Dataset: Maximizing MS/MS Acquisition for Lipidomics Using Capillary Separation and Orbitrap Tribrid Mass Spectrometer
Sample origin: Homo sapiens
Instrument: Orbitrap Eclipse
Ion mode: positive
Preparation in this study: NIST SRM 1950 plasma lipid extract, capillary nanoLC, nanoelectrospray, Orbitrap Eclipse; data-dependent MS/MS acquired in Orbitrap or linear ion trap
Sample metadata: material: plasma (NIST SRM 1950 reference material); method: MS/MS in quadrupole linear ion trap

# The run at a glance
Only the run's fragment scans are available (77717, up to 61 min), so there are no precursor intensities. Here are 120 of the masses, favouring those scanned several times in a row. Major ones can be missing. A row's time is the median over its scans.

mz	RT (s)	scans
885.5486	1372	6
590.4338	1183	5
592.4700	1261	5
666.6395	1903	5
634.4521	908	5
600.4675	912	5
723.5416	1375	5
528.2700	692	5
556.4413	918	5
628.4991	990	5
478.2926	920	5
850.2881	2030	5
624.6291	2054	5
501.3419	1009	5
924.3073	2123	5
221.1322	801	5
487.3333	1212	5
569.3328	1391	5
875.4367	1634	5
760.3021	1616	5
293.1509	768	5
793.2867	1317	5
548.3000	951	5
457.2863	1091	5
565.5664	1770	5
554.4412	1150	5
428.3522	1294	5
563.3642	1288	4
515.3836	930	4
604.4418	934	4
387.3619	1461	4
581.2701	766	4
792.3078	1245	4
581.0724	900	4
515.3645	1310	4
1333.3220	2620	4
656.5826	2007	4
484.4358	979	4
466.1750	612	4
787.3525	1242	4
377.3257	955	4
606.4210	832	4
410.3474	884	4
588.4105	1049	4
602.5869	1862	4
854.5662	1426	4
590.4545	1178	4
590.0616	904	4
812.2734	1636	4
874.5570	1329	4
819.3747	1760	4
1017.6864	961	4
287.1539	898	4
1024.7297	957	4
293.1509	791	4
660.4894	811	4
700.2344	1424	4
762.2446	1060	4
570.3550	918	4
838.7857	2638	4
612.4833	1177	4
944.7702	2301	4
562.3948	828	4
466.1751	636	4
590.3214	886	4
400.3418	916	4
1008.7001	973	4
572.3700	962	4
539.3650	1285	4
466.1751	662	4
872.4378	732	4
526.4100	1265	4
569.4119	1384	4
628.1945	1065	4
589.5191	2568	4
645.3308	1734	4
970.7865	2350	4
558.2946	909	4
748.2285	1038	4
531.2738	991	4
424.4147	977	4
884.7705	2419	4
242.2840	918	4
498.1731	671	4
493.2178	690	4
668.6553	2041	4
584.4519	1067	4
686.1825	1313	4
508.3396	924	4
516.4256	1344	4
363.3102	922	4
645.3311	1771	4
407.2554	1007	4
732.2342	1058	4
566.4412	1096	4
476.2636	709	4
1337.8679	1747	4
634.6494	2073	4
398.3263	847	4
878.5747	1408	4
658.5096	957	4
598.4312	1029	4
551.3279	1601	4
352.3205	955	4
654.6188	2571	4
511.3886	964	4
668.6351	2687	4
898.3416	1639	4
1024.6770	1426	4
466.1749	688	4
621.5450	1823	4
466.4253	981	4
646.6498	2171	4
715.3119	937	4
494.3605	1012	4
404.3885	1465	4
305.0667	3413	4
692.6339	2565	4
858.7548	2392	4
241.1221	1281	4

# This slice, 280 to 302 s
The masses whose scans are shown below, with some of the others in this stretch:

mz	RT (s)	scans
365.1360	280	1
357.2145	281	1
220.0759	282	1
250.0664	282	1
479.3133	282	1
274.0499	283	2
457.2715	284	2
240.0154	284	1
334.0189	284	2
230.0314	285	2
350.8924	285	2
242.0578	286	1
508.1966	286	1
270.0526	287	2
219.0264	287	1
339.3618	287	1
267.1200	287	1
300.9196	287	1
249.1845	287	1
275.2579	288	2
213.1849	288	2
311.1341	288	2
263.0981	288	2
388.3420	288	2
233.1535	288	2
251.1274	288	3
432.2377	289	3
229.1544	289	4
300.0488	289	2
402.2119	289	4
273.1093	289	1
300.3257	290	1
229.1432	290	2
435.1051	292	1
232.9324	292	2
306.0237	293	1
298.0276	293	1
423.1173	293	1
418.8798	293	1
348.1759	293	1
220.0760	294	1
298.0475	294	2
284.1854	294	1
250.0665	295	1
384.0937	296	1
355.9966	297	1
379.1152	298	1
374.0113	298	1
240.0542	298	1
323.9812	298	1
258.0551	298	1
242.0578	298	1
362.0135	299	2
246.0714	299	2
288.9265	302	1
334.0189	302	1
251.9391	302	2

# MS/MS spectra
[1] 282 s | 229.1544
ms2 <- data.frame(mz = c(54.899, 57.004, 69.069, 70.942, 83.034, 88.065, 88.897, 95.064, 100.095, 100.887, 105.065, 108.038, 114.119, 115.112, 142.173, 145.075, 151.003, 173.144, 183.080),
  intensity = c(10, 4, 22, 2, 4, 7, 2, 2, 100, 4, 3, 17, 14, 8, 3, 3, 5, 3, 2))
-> Ion formula probably C11H21N2O3+. A better scan would help confirm this. Some main peaks are unassigned, so the spectrum may be mixed.

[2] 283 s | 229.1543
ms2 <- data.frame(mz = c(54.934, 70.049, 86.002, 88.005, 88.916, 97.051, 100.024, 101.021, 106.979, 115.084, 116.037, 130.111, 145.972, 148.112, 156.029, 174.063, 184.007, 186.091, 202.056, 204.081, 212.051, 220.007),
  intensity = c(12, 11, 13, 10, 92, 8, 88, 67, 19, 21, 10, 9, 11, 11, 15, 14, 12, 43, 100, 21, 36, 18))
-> Ion formula probably C11H21N2O3+. A better scan would help confirm this. Some main peaks are unassigned, so the spectrum may be mixed.

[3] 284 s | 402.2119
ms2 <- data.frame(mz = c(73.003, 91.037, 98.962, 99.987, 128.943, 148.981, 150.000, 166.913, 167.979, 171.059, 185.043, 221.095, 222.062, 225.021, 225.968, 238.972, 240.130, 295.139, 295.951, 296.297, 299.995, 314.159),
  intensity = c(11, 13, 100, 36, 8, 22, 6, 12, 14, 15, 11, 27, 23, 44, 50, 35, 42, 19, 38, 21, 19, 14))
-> Likely siloxane background ion. A better scan would help confirm this. (p = 0.93)

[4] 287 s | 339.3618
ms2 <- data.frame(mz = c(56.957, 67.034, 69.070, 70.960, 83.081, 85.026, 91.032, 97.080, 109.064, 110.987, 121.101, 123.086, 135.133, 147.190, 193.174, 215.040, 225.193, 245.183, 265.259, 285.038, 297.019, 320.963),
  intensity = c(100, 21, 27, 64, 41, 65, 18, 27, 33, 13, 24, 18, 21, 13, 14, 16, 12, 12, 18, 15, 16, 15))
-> Unassigned.

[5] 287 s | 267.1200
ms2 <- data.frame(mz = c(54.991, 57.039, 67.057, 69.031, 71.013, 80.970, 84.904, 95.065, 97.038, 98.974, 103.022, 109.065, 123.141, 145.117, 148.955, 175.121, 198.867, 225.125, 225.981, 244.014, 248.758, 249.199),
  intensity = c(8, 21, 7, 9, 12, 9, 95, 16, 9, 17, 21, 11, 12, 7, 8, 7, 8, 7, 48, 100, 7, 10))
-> Unassigned.

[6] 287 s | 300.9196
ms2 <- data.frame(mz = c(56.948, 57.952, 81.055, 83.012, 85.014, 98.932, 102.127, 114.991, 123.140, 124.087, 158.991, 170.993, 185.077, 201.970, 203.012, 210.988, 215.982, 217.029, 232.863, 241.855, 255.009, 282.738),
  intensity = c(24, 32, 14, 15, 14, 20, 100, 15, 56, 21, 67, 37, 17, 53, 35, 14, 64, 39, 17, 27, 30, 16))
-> Not annotated.

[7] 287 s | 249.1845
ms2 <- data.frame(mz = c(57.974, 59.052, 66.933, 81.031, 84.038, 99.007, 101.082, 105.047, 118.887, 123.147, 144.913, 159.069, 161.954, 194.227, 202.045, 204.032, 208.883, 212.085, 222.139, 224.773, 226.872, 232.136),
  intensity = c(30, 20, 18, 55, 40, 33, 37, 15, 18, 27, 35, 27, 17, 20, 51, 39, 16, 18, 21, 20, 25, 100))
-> No annotation.

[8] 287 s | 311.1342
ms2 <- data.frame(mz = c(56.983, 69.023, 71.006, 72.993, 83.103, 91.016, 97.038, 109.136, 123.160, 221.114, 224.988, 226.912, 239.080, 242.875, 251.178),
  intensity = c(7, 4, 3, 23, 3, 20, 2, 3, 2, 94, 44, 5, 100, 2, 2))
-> Likely siloxane background ion. A better scan would help confirm this. (p = 0.93)

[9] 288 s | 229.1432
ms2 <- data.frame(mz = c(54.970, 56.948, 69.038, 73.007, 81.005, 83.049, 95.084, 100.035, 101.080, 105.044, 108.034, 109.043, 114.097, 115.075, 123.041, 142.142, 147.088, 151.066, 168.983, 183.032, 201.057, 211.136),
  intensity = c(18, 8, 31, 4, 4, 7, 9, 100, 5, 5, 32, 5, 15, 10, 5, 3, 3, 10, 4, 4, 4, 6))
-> Ion formula probably C12H21O4+. The call may need more than this one scan. Some main peaks are unassigned, so the spectrum may be mixed.

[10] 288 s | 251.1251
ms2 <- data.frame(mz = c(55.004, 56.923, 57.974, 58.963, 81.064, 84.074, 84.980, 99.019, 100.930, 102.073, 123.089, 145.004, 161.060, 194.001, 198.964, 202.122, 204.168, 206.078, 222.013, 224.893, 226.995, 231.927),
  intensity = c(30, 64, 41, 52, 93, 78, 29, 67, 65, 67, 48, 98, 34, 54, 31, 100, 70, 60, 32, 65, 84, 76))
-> No annotation.

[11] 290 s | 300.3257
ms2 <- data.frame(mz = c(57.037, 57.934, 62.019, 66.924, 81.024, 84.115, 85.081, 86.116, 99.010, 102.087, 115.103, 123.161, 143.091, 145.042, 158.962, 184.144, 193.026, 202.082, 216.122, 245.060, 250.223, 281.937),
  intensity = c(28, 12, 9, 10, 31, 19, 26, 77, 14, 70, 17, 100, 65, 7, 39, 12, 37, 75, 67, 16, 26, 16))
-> Unknown.

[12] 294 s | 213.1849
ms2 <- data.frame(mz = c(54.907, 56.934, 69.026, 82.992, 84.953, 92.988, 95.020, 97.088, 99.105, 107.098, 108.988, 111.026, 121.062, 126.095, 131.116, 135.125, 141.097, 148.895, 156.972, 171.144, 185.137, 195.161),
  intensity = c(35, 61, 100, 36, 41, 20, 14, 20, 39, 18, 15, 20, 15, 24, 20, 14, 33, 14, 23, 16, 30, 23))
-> Ion formula probably C13H25O2+. Some main peaks are unassigned, so the spectrum may be mixed.

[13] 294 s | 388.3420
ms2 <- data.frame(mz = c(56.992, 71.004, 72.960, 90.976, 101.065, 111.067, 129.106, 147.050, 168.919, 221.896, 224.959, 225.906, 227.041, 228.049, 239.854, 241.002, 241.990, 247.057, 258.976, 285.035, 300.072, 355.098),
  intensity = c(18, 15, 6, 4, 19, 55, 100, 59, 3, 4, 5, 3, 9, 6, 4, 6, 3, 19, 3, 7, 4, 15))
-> Ion formula probably C22H46NO4+. A better scan would help confirm this. Some main peaks are unassigned, so the spectrum may be mixed.

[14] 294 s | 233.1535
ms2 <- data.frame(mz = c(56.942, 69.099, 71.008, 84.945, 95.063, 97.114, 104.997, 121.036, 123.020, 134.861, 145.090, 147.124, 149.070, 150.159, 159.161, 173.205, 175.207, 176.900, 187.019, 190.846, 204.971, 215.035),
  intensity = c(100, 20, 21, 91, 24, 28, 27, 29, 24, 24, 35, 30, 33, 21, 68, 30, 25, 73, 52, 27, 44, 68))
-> Ion formula probably C15H21O2+. Some main peaks are unassigned, so the spectrum may be mixed.

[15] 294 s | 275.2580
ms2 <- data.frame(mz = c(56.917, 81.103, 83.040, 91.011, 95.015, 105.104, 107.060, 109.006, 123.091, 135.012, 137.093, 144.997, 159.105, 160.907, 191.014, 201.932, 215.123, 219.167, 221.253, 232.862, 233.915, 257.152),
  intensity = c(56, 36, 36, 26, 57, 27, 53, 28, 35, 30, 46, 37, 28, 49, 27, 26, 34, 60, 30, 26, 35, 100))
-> Not annotated.

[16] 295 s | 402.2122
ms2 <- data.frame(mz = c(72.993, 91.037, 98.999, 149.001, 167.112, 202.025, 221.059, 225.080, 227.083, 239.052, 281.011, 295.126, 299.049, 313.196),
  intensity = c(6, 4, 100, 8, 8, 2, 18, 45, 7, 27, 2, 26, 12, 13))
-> Likely siloxane background ion. A better scan would help confirm this. (p = 0.93)

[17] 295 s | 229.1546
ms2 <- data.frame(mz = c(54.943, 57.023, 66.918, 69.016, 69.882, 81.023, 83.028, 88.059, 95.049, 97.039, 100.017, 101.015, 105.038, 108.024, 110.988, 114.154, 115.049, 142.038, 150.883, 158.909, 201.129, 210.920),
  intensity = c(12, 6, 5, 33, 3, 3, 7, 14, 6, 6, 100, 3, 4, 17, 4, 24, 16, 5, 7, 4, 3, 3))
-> Ion formula probably C11H21N2O3+. A better scan would help confirm this. (p = 0.79).
Annotated peaks:
- 95.049 C6H7O+
- 97.039 C4H5N2O+
- 115.049 C4H7N2O2+

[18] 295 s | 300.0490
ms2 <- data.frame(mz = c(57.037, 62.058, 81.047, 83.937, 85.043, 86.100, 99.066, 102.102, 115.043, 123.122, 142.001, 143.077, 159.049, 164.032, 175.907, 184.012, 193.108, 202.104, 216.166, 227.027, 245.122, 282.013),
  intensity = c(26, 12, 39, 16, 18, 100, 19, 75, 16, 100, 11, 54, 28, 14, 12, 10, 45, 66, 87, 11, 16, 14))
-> Not annotated.

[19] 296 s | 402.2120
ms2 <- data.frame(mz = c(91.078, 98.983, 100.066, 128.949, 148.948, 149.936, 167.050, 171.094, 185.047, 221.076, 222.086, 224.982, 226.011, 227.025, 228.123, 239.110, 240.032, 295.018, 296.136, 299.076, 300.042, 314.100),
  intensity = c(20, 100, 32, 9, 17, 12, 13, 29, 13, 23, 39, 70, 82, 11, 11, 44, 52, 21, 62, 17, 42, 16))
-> Likely siloxane background ion. A better scan would help confirm this. (p = 0.93)

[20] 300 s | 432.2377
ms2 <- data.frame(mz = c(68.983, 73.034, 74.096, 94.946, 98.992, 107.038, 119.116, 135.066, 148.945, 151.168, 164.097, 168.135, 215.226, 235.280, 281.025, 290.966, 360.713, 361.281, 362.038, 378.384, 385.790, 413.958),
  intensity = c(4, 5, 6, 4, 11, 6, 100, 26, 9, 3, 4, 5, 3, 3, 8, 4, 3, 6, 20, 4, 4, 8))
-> Unknown.

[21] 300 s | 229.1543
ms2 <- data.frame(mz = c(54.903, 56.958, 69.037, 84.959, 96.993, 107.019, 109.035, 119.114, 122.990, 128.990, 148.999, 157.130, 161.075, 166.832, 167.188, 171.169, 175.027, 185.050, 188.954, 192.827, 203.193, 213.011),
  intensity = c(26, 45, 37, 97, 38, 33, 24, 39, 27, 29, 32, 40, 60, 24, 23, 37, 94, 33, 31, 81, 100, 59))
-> Ion formula probably C11H21N2O3+. A better scan would help confirm this. Some main peaks are unassigned, so the spectrum may be mixed.

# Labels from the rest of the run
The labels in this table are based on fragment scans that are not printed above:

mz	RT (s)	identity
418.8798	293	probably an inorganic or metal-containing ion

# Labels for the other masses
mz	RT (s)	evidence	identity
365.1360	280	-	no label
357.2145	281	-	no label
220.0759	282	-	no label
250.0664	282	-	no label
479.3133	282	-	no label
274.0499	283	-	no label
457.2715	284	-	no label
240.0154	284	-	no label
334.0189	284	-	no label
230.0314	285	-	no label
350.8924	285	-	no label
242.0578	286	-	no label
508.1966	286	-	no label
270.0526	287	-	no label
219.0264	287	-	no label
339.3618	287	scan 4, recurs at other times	no label (perhaps background, or a peak's tail)
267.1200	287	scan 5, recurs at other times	no label (perhaps background, or a peak's tail)
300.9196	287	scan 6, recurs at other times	no label (perhaps background, or a peak's tail)
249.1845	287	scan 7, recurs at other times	no label (perhaps background, or a peak's tail)
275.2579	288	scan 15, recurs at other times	no label (perhaps background, or a peak's tail)
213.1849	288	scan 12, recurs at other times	tentatively C13H25O2+ (the spectrum may be mixed) (perhaps background, or a peak's tail)
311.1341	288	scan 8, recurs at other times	probably a siloxane background ion (perhaps background, or a peak's tail)
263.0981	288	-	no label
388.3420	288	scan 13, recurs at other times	tentatively C22H46NO4+ (the spectrum may be mixed) (perhaps background, or a peak's tail)
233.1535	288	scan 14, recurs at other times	tentatively C15H21O2+ (the spectrum may be mixed) (perhaps background, or a peak's tail)
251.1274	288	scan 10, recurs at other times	no label (perhaps background, or a peak's tail)
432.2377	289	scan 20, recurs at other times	no label (perhaps background, or a peak's tail)
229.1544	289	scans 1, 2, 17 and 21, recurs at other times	tentatively C11H21N2O3+ (the spectrum may be mixed) (perhaps background, or a peak's tail)
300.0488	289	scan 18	no label
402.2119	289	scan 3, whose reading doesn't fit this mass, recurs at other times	no label (perhaps background, or a peak's tail)
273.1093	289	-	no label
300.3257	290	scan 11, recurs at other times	no label (perhaps background, or a peak's tail)
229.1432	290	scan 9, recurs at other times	tentatively C12H21O4+ (the spectrum may be mixed) (perhaps background, or a peak's tail)
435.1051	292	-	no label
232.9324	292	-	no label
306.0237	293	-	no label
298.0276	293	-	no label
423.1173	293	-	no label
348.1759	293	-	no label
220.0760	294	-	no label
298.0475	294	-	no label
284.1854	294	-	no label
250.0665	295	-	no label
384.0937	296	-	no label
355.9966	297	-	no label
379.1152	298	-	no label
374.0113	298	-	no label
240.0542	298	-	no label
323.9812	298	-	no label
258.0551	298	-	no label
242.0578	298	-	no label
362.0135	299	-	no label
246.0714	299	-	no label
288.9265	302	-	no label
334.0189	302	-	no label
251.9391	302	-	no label